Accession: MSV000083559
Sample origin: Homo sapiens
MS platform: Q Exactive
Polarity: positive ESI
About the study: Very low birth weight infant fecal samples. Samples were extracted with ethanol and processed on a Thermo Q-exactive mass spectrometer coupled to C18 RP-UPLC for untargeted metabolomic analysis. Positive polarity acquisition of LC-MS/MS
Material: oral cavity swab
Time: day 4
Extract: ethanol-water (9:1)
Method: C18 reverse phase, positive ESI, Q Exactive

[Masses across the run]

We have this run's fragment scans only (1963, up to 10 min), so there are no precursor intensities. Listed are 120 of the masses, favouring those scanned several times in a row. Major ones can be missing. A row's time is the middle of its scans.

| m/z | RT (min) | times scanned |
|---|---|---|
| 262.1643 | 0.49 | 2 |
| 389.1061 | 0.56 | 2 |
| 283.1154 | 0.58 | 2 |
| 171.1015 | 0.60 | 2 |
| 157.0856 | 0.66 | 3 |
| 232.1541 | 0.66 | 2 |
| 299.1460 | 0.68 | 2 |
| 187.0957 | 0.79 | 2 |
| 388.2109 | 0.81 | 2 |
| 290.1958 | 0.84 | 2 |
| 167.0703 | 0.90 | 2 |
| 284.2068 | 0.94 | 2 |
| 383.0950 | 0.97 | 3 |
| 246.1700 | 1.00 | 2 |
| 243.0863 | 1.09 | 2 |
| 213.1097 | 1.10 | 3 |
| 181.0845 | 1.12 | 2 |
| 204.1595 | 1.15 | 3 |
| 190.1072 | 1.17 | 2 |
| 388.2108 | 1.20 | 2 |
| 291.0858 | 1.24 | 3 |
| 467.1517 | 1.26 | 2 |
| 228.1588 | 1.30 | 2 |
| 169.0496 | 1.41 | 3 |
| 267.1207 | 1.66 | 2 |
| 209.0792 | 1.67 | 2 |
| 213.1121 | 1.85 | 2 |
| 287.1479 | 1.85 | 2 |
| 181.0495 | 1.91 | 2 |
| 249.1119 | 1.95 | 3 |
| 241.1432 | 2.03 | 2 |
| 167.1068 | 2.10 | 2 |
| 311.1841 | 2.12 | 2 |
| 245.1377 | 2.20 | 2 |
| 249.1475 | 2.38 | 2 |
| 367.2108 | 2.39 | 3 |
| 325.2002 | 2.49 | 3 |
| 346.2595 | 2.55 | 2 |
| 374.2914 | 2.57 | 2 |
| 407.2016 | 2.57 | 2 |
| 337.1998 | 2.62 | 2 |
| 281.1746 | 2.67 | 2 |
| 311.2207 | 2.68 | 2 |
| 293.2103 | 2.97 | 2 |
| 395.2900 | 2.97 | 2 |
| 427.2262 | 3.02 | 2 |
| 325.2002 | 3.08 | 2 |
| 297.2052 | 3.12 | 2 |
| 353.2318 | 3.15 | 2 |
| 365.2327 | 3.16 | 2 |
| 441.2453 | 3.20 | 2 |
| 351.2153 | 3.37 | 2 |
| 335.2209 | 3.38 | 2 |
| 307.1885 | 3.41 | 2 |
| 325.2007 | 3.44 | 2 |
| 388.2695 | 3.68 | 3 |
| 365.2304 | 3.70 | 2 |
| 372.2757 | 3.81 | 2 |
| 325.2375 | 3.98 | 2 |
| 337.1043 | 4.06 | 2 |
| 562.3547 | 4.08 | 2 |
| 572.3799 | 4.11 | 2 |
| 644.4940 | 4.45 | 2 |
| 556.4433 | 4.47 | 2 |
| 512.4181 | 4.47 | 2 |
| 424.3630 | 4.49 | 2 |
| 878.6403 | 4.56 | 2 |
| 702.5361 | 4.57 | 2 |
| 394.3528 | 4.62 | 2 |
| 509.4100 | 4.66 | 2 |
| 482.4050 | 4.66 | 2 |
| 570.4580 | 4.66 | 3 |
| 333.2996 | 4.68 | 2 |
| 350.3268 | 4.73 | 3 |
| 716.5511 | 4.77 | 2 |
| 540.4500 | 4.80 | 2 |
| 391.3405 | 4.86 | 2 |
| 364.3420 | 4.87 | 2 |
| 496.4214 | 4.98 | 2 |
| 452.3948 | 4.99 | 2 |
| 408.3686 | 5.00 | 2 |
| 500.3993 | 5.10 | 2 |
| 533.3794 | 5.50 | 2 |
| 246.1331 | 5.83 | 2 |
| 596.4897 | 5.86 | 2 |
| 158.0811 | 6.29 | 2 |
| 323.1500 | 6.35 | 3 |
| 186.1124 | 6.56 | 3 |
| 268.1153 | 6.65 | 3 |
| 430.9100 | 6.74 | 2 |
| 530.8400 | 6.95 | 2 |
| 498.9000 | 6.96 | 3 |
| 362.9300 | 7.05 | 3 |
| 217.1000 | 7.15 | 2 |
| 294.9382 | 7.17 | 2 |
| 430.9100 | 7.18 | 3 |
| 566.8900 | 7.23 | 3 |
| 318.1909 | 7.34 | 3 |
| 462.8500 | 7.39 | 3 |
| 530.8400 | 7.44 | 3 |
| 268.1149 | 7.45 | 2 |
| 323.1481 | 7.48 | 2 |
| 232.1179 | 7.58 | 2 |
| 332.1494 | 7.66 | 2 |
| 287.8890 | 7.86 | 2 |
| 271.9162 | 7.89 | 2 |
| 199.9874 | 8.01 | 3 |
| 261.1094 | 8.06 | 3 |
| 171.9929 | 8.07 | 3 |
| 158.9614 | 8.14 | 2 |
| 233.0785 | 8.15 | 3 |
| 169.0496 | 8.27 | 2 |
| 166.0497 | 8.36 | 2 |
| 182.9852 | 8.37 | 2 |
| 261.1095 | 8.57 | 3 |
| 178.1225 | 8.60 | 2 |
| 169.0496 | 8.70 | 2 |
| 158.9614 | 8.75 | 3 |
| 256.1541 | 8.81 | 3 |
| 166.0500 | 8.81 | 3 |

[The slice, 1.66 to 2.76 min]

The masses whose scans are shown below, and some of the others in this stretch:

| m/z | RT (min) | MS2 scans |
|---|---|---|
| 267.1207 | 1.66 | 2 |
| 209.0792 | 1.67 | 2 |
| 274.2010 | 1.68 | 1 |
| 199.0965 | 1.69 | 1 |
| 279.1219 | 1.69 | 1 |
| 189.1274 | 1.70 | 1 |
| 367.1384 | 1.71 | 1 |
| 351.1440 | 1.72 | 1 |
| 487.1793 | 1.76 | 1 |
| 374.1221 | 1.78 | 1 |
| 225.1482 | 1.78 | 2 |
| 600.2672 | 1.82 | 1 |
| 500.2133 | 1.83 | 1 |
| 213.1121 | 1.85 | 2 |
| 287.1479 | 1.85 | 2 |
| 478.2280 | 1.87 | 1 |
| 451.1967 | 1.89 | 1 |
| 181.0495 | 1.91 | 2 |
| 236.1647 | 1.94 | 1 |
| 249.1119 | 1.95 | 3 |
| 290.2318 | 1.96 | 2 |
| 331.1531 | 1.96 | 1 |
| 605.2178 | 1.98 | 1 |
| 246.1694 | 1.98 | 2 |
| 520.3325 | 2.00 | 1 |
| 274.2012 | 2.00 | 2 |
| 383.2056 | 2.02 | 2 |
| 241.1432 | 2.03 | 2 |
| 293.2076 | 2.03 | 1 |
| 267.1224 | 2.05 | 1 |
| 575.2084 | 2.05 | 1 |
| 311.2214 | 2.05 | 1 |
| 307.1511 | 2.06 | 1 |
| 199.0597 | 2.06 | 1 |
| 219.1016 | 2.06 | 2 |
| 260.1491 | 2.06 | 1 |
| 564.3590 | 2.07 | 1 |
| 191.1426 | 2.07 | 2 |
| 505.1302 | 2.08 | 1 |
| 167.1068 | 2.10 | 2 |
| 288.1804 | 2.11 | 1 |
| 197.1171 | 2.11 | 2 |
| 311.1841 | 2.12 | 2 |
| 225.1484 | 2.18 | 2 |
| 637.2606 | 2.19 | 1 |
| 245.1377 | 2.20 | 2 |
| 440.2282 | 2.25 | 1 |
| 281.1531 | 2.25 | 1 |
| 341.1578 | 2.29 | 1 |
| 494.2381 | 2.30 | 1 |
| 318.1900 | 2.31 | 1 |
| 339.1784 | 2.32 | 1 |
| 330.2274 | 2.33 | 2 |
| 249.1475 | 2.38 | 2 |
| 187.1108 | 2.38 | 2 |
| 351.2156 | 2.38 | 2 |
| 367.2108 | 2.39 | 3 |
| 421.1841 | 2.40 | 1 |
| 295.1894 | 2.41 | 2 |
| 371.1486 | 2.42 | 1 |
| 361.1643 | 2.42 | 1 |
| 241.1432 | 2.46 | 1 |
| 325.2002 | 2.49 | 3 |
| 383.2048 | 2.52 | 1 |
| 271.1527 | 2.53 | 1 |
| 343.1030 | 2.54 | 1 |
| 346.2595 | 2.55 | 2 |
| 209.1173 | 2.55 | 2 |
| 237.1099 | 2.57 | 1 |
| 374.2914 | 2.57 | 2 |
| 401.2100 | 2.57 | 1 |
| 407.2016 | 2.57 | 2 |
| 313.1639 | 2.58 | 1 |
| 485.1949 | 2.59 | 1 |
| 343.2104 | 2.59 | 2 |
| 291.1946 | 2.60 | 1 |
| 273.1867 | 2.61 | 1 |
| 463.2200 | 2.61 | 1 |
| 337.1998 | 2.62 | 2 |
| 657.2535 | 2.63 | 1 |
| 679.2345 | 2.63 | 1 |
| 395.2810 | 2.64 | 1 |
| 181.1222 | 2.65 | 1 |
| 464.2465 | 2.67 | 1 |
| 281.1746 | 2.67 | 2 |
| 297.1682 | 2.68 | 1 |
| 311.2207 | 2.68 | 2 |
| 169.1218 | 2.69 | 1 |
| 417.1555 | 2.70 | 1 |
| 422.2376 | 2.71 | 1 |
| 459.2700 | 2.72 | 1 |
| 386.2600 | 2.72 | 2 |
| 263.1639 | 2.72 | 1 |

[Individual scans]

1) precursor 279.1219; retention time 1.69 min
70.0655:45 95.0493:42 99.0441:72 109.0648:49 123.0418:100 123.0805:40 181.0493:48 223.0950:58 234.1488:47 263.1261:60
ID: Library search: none. Formula: undetermined. By mass alone: 70.0655 C4H8N+. Commonly read as 70.0655 (proline immonium), though other structures fit.

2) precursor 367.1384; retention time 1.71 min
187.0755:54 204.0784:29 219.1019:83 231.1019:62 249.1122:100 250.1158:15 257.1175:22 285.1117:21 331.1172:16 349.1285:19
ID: Ion C18H23O8+, likely [M+H]+ of C18H22O8; structure open. (p = 0.80).
Assigned peaks: 349.1285 C18H21O7+; 331.1172 C18H19O6+; 285.1117 C17H17O4+; 257.1175 C16H17O3+; 249.1122 C14H17O4+; 231.1019 C14H15O3+; 219.1019 C13H15O3+; 204.0784 C12H12O3+•; 187.0755 C12H11O2+

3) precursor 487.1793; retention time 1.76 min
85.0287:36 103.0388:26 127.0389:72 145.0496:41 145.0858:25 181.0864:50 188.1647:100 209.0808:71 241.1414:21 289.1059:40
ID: Ion C22H31O12+, likely [M+H]+ of C22H30O12; structure open. (p = 0.86).
Assigned peaks: 289.1059 C16H17O5+; 209.0808 C11H13O4+; 181.0864 C10H13O3+; 145.0858 C7H13O3+; 145.0496 C6H9O4+; 127.0389 C6H7O3+; 103.0388 C4H7O3+; 85.0287 C4H5O2+

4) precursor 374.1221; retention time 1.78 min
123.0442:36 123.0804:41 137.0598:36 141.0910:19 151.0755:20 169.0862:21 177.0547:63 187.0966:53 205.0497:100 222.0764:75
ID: Ion C19H20NO7+, likely [M+H]+ of C19H19NO7; structure open. (p = 0.72).
Assigned peaks: 222.0764 C11H12NO4+; 205.0497 C11H9O4+; 187.0966 C9H15O4+; 177.0547 C10H9O3+; 169.0862 C9H13O3+; 151.0755 C9H11O2+; 141.0910 C8H13O2+; 137.0598 C8H9O2+; 123.0442 C7H7O2+
Structure candidates for C19H19NO7 [M+H]+, most likely first: 8-(2-Pyrrolidinone-5-yl)-(-)-epicatechin, O=C1CCC(c2c(O)cc(O)c3c2OC(c2ccc(O)c(O)c2)C(O)C3)N1, p=0.09; 6-(2-Pyrrolidinone-5-yl)-(-)-epicatechin, O=C1CCC(c2c(O)cc3c(c2O)CC(O)C(c2ccc(O)c(O)c2)O3)N1, p=0.09; other, p=0.82

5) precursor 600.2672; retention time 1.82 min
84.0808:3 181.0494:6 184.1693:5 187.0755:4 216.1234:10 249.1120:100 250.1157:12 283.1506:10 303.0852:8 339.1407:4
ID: Ion C28H42NO13+, likely [M+NH4]+ of C28H38O13; structure open. A better scan would help confirm this. (p = 0.85).
Assigned peaks: 303.0852 C16H15O6+; 249.1120 C14H17O4+; 216.1234 C10H18NO4+; 184.1693 C11H22NO+; 181.0494 C9H9O4+
Structure candidates for C28H38O13 [M+NH4]+, most likely first: Lyoniresinol 9'-glucoside, COc1cc(C2c3c(cc(OC)c(O)c3OC)CC(CO)C2COC2OC(CO)C(O)C(O)C2O)cc(OC)c1O, p=0.11; other, p=0.89

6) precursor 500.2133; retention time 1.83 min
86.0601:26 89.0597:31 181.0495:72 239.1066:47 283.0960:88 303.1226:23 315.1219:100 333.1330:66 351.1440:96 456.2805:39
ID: The ion is C23H34NO11+. (p = 0.97).
Assigned peaks: 351.1440 C18H23O7+; 333.1330 C18H21O6+; 303.1226 C17H19O5+; 239.1066 C16H15O2+; 181.0495 C9H9O4+; 89.0597 C4H9O2+

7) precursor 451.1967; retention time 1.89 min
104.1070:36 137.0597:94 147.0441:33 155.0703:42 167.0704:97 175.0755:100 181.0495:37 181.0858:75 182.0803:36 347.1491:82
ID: Ion C23H31O9+, likely [M+H]+ of C23H30O9; structure open. (p = 0.89).
Assigned peaks: 347.1491 C19H23O6+; 181.0858 C10H13O3+; 181.0495 C9H9O4+; 175.0755 C11H11O2+; 167.0704 C9H11O3+; 155.0703 C8H11O3+; 147.0441 C9H7O2+; 137.0597 C8H9O2+

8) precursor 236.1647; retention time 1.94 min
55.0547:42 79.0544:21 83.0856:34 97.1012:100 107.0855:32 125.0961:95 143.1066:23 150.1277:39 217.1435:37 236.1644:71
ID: The ion is C14H22NO2+. A better scan would help confirm this. (p = 0.97).
Assigned peaks: 236.1644 precursor; 150.1277 C10H16N+; 143.1066 C8H15O2+; 107.0855 C8H11+; 97.1012 C7H13+; 83.0856 C6H11+; 79.0544 C6H7+; 55.0547 C4H7+

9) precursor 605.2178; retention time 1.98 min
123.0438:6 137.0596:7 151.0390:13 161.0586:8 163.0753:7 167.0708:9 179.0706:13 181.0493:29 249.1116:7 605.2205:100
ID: [M+Na]+ of C28H38O13; a weak lead is Lyoniresinol 9'-glucoside, COc1cc(C2c3c(cc(OC)c(O)c3OC)CC(CO)C2COC2OC(CO)C(O)C(O)C2O)cc(OC)c1O or something close to it. (p = 0.54).
Assigned peaks: 605.2205 precursor; 249.1116 C14H17O4+; 181.0493 C9H9O4+; 179.0706 C10H11O3+; 167.0708 C9H11O3+; 163.0753 C10H11O2+; 151.0390 C8H7O3+; 137.0596 C8H9O2+; 123.0438 C7H7O2+
Structure candidates for C28H38O13 [M+Na]+, most likely first: Lyoniresinol 9'-glucoside, COc1cc(C2c3c(cc(OC)c(O)c3OC)CC(CO)C2COC2OC(CO)C(O)C(O)C2O)cc(OC)c1O, p=0.36; Lyoniresinol 9-glucoside, COc1cc(C2c3c(cc(OC)c(O)c3OC)CC(COC3OC(CO)C(O)C(O)C3O)C2CO)cc(OC)c1O, p=0.05; other, p=0.59

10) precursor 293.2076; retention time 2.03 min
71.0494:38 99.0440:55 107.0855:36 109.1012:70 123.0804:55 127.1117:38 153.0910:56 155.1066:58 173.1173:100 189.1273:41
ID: Best ion formula, uncertain: C13H29N2O5+. This ion alone may not settle the call. (p = 0.60).
Assigned peaks: 173.1173 C9H17O3+; 155.1066 C9H15O2+; 153.0910 C9H13O2+; 127.1117 C8H15O+; 109.1012 C8H13+; 107.0855 C8H11+; 99.0440 C5H7O2+; 71.0494 C4H7O+

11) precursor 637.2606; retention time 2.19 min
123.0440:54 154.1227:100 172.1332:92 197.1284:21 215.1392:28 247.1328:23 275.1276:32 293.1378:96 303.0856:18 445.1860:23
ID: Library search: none. Formula: undetermined.

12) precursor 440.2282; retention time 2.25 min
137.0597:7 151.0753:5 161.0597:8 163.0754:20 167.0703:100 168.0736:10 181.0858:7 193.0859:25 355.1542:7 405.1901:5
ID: [M+NH4]+ of C22H30O8; best candidate, uncertain: 5,5'-Dimethoxysecoisolariciresinol, COc1cc(CC(CO)C(CO)Cc2cc(OC)c(O)c(OC)c2)cc(OC)c1O. (p = 0.53). Likely class: Dibenzylbutane lignans.
Assigned peaks: 405.1901 C22H29O7+; 355.1542 C21H23O5+; 193.0859 C11H13O3+; 181.0858 C10H13O3+; 167.0703 C9H11O3+; 163.0754 C10H11O2+; 161.0597 C10H9O2+; 151.0753 C9H11O2+; 137.0597 C8H9O2+
Structure candidates for C22H30O8 [M+NH4]+, most likely first: 5,5'-Dimethoxysecoisolariciresinol, COc1cc(CC(CO)C(CO)Cc2cc(OC)c(O)c(OC)c2)cc(OC)c1O, p=0.53; other, p=0.47

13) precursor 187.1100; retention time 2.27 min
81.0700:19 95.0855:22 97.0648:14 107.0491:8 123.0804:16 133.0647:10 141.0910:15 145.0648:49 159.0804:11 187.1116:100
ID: Ion C13H15O+, likely [M+H]+ of C13H14O; structure open. (p = 0.83).
Assigned peaks: 187.1116 precursor; 159.0804 C11H11O+; 145.0648 C10H9O+; 133.0647 C9H9O+; 107.0491 C7H7O+; 97.0648 C6H9O+; 95.0855 C7H11+; 81.0700 C6H9+

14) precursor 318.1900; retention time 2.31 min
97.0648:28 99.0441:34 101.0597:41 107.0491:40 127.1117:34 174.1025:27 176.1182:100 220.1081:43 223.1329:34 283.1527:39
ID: Best ion formula, uncertain: C15H28NO6+. (p = 0.81).
Assigned peaks: 283.1527 C15H23O5+; 223.1329 C13H19O3+; 220.1081 C13H16O3+•; 127.1117 C8H15O+; 107.0491 C7H7O+; 101.0597 C5H9O2+; 99.0441 C5H7O2+; 97.0648 C6H9O+

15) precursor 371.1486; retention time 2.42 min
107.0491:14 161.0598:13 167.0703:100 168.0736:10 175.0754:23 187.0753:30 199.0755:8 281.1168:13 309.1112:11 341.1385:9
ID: Best ion formula, uncertain: C21H23O6+. (p = 0.88).
Assigned peaks: 341.1385 C20H21O5+; 309.1112 C19H17O4+; 281.1168 C18H17O3+; 199.0755 C13H11O2+; 187.0753 C12H11O2+; 175.0754 C11H11O2+; 167.0703 C9H11O3+; 161.0598 C10H9O2+; 107.0491 C7H7O+
Structure candidates for C21H24O7 [M+H-H2O]+, most likely first: Simulanol, COc1cc(C2Oc3c(OC)cc(C=CCO)cc3C2CO)cc(OC)c1O, p=0.20; other, p=0.80

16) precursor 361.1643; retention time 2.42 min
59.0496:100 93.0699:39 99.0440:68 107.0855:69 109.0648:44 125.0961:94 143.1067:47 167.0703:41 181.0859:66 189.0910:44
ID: Best ion formula, uncertain: C18H26NaO6+. This ion alone may not settle the call. (p = 0.56).
Assigned peaks: 189.0910 C12H13O2+; 181.0859 C10H13O3+; 167.0703 C9H11O3+; 143.1067 C8H15O2+; 109.0648 C7H9O+; 107.0855 C8H11+; 99.0440 C5H7O2+; 93.0699 C7H9+; 59.0496 C3H7O+

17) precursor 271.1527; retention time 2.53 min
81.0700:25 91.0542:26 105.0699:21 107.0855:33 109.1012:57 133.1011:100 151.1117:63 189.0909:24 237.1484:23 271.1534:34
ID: The ion is C14H23O5+. (p = 0.99).
Assigned peaks: 271.1534 precursor; 189.0909 C12H13O2+; 151.1117 C10H15O+; 109.1012 C8H13+; 107.0855 C8H11+; 105.0699 C8H9+; 91.0542 C7H7+; 81.0700 C6H9+

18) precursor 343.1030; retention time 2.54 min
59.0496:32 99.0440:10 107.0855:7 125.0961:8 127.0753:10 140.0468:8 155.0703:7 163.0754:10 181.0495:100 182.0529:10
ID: Best ion formula, uncertain: C15H19O9+. (p = 0.51).
Assigned peaks: 181.0495 C9H9O4+; 163.0754 C10H11O2+; 155.0703 C8H11O3+; 127.0753 C7H11O2+; 107.0855 C8H11+; 99.0440 C5H7O2+; 59.0496 C3H7O+

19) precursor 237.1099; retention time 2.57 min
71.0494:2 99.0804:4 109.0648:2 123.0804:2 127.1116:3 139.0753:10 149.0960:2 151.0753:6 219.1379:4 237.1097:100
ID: The ion is C11H18NaO4+. This ion alone may not settle the call. (p = 0.95).
Assigned peaks: 237.1097 precursor; 151.0753 C9H11O2+; 149.0960 C10H13O+; 139.0753 C8H11O2+; 127.1116 C8H15O+; 109.0648 C7H9O+; 99.0804 C6H11O+; 71.0494 C4H7O+

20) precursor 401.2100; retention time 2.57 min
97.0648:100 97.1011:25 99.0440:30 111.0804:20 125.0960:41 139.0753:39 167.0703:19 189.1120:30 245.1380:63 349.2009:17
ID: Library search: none. Candidate ion formulas, none certain: C19H33N2O5S+, score 0.17. By mass alone: 97.1011 C7H13+.

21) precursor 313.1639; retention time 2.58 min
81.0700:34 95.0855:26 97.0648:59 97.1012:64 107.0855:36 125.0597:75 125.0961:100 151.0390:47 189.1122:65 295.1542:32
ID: Best ion formula, uncertain: C16H25O6+. (p = 0.56).
Assigned peaks: 295.1542 C16H23O5+; 189.1122 C9H17O4+; 151.0390 C8H7O3+; 125.0597 C7H9O2+; 107.0855 C8H11+; 97.1012 C7H13+; 97.0648 C6H9O+; 95.0855 C7H11+; 81.0700 C6H9+

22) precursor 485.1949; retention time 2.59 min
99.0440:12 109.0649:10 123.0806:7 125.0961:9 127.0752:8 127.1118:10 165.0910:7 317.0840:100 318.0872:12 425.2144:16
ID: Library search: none. Formula: undetermined.

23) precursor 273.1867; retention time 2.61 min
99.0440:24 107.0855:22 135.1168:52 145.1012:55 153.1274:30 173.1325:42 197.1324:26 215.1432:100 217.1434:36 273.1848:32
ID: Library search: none. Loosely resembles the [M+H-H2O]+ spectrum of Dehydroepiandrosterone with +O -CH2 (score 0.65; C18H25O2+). Formula: undetermined. By mass alone: 173.1325 C13H17+, 145.1012 C11H13+, 135.1168 C10H15+, 107.0855 C8H11+.

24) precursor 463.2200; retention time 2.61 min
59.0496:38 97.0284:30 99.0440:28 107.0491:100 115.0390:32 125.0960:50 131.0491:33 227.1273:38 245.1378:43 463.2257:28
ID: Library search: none. Candidate ion formulas, none certain: C21H35O11+, score 0.18. By mass alone: 115.0390 C5H7O3+, 59.0496 C3H7O+.

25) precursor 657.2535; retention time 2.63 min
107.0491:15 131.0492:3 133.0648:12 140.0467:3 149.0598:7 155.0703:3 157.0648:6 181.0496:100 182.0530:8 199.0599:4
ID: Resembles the [M+H]+ spectrum of a known compound (O=C(CCc1ccc(O)cc1)CC(CCc1ccc(O)cc1)OC1OC(COC(=O)C=Cc2ccc(O)cc2)C(O)C(O)C1O, m/z 623.2487); the precursor differs by +H2O2. That gives C34H40O13 ([M+H]+). Suggests two hydroxyls across a double bond.
Assigned peaks: 199.0599 C9H11O5+; 181.0496 C9H9O4+; 157.0648 C11H9O+; 149.0598 C9H9O2+; 133.0648 C9H9O+; 131.0492 C9H7O+; 107.0491 C7H7O+

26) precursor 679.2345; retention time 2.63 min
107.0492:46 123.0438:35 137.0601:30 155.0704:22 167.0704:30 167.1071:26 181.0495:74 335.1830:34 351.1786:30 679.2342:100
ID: Elutes with scan 25, and the two masses fit one molecule, C34H40O13, as [M+H]+ there and [M+Na]+ here. So this ion is probably C34H40NaO13+.
Assigned peaks: 679.2342 precursor; 335.1830 C17H28NaO5+; 181.0495 C9H9O4+; 167.1071 C10H15O2+; 167.0704 C9H11O3+; 155.0704 C8H11O3+; 137.0601 C8H9O2+; 123.0438 C7H7O2+; 107.0492 C7H7O+

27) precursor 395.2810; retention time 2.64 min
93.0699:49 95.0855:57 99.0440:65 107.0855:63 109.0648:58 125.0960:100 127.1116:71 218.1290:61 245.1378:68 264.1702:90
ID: The ion is C23H39O5+. (p = 0.98).
Assigned peaks: 245.1378 C12H21O5+; 218.1290 C14H18O2+•; 127.1116 C8H15O+; 109.0648 C7H9O+; 107.0855 C8H11+; 99.0440 C5H7O2+; 95.0855 C7H11+; 93.0699 C7H9+

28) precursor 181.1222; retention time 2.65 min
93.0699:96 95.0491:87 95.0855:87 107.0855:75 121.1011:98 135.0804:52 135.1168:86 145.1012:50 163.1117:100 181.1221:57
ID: The ion is C11H17O2+. (p = 1.00).
Assigned peaks: 181.1221 precursor; 163.1117 C11H15O+; 145.1012 C11H13+; 135.1168 C10H15+; 107.0855 C8H11+; 95.0855 C7H11+; 95.0491 C6H7O+; 93.0699 C7H9+

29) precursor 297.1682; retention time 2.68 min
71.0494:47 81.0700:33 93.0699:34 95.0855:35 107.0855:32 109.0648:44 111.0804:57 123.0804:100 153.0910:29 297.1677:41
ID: The ion is C16H25O5+. This ion alone may not settle the call. (p = 0.93).
Assigned peaks: 297.1677 precursor; 153.0910 C9H13O2+; 111.0804 C7H11O+; 109.0648 C7H9O+; 107.0855 C8H11+; 95.0855 C7H11+; 93.0699 C7H9+; 81.0700 C6H9+; 71.0494 C4H7O+

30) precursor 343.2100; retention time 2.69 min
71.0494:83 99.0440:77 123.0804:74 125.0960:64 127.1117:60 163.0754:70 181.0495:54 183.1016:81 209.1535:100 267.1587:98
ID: The ion is C18H31O6+. (p = 0.98).
Assigned peaks: 267.1587 C15H23O4+; 209.1535 C13H21O2+; 183.1016 C10H15O3+; 181.0495 C9H9O4+; 163.0754 C10H11O2+; 127.1117 C8H15O+; 99.0440 C5H7O2+; 71.0494 C4H7O+

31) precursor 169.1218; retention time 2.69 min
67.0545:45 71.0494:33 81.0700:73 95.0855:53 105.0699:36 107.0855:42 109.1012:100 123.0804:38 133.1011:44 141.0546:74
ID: The ion is C10H17O2+. (p = 1.00).
Assigned peaks: 109.1012 C8H13+; 107.0855 C8H11+; 105.0699 C8H9+; 95.0855 C7H11+; 81.0700 C6H9+; 71.0494 C4H7O+; 67.0545 C5H7+

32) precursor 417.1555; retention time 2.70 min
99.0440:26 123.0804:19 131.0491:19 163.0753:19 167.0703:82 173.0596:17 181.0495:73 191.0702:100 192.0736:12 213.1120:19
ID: The ion is C22H25O8+. (p = 0.96).
Assigned peaks: 213.1120 C11H17O4+; 191.0702 C11H11O3+; 181.0495 C9H9O4+; 173.0596 C11H9O2+; 167.0703 C9H11O3+; 163.0753 C10H11O2+; 131.0491 C9H7O+; 99.0440 C5H7O2+

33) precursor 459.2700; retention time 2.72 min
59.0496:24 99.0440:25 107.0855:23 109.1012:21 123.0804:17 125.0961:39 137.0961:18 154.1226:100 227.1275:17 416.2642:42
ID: Ion C22H39N2O8+, likely [M+H]+ of C22H38N2O8; structure open. (p = 0.90).
Assigned peaks: 416.2642 C21H38NO7+; 227.1275 C12H19O4+; 154.1226 C9H16NO+; 137.0961 C9H13O+; 109.1012 C8H13+; 107.0855 C8H11+; 99.0440 C5H7O2+; 59.0496 C3H7O+

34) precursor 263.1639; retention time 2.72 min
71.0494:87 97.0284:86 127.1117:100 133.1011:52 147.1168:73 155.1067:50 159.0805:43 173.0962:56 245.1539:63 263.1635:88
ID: The ion is C16H23O3+. (p = 1.00).
Assigned peaks: 263.1635 precursor; 245.1539 C16H21O2+; 173.0962 C12H13O+; 159.0805 C11H11O+; 155.1067 C9H15O2+; 147.1168 C11H15+; 127.1117 C8H15O+; 97.0284 C5H5O2+; 71.0494 C4H7O+

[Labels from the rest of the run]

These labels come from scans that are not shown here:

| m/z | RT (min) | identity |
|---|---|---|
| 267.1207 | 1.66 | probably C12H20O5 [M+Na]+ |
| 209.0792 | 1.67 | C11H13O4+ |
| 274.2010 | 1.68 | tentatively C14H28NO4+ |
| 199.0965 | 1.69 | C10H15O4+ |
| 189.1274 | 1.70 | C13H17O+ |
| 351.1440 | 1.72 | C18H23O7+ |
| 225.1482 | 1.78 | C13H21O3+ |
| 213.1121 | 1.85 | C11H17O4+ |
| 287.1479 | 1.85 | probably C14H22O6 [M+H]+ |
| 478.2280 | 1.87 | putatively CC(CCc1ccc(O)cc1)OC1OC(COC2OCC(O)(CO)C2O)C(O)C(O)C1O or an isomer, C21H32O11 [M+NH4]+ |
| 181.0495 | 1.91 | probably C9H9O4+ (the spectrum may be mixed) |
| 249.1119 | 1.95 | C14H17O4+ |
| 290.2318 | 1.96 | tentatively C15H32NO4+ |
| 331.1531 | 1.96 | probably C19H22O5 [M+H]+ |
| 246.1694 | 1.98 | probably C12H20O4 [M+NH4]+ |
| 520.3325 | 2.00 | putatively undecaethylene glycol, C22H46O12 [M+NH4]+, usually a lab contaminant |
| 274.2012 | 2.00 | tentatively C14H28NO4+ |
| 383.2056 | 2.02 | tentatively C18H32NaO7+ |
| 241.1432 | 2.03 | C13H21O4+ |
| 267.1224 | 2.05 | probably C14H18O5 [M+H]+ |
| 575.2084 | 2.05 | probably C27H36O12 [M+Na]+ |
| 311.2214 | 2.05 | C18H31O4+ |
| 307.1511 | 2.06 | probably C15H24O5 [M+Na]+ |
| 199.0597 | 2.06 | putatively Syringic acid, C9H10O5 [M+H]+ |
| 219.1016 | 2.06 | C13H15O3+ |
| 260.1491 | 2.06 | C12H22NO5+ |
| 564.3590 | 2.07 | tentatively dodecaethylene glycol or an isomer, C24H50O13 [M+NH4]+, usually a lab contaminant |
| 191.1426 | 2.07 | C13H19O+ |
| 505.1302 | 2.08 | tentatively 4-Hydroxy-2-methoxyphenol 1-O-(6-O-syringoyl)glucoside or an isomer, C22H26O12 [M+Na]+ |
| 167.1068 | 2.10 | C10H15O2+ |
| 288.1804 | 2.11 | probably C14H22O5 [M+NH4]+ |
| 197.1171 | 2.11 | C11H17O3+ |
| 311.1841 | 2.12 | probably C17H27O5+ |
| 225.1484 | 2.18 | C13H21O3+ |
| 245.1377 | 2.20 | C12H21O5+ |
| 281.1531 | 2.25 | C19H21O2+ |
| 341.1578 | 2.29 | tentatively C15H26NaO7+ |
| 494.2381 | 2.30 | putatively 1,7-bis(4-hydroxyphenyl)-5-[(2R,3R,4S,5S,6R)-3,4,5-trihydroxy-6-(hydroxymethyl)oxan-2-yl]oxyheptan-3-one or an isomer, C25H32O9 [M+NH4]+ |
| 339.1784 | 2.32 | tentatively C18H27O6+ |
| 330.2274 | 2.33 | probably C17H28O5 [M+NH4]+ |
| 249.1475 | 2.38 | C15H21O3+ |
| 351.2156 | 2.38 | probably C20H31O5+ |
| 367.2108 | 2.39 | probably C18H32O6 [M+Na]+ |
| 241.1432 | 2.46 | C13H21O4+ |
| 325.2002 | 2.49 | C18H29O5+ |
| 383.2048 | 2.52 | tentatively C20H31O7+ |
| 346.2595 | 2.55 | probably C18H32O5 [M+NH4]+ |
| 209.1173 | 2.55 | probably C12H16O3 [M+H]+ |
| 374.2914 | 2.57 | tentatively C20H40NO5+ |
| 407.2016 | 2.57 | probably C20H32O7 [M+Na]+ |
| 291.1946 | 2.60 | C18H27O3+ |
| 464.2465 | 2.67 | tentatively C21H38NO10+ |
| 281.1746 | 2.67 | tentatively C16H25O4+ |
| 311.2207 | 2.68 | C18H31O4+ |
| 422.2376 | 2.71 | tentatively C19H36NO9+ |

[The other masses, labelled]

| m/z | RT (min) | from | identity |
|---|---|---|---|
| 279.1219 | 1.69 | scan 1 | not assigned |
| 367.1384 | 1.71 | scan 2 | probably C18H22O8 [M+H]+ |
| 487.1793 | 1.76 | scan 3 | probably C22H30O12 [M+H]+ |
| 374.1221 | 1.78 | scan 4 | probably C19H19NO7 [M+H]+ |
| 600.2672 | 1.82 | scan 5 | probably C28H38O13 [M+NH4]+ |
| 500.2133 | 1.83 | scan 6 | C23H34NO11+ |
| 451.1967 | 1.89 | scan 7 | probably C23H30O9 [M+H]+ |
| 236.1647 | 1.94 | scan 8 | probably C14H22NO2+ |
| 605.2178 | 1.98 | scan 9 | tentatively Lyoniresinol 9'-glucoside or an isomer, C28H38O13 [M+Na]+ |
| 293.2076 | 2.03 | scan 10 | tentatively C13H29N2O5+ |
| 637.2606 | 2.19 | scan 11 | not assigned |
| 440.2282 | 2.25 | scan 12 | tentatively 5,5'-Dimethoxysecoisolariciresinol, C22H30O8 [M+NH4]+ |
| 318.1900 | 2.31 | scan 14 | tentatively C15H28NO6+ |
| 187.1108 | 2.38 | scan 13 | probably C13H14O [M+H]+ |
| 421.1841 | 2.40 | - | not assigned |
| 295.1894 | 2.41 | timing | probably [M+H-H2O]+ of the molecule that gives 330.2274 (C17H28O5) |
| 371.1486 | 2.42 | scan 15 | tentatively C21H23O6+ |
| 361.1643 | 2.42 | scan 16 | tentatively C18H26NaO6+ |
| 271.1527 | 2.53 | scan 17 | C14H23O5+ |
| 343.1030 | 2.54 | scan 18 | tentatively C15H19O9+ |
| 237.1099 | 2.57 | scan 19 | probably C11H18NaO4+ |
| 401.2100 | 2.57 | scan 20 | not assigned |
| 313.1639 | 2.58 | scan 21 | tentatively C16H25O6+ |
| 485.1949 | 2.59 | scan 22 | not assigned |
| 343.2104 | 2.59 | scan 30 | C18H31O6+ |
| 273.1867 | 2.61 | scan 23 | not assigned |
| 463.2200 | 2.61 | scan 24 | not assigned |
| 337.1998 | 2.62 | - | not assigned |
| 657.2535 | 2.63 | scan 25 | probably C34H40O13 [M+H]+ |
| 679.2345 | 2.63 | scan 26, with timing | probably [M+Na]+ of the molecule that gives 657.2535 (C34H40O13) |
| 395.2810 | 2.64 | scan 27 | C23H39O5+ |
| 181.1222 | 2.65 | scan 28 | C11H17O2+ |
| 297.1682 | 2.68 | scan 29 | probably C16H25O5+ |
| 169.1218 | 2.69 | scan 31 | C10H17O2+ |
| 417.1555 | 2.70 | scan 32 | C22H25O8+ |
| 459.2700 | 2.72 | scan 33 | probably C22H38N2O8 [M+H]+ |
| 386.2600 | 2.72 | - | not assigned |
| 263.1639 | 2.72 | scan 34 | C16H23O3+ |

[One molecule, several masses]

- At 2.33 min, 2 masses probably come from one molecule, C17H28O5: 330.2274 [M+NH4]+ and 295.1894 [M+H-H2O]+.
- At 2.63 min, 2 masses probably come from one molecule, C34H40O13: 657.2535 [M+H]+ and 679.2345 [M+Na]+.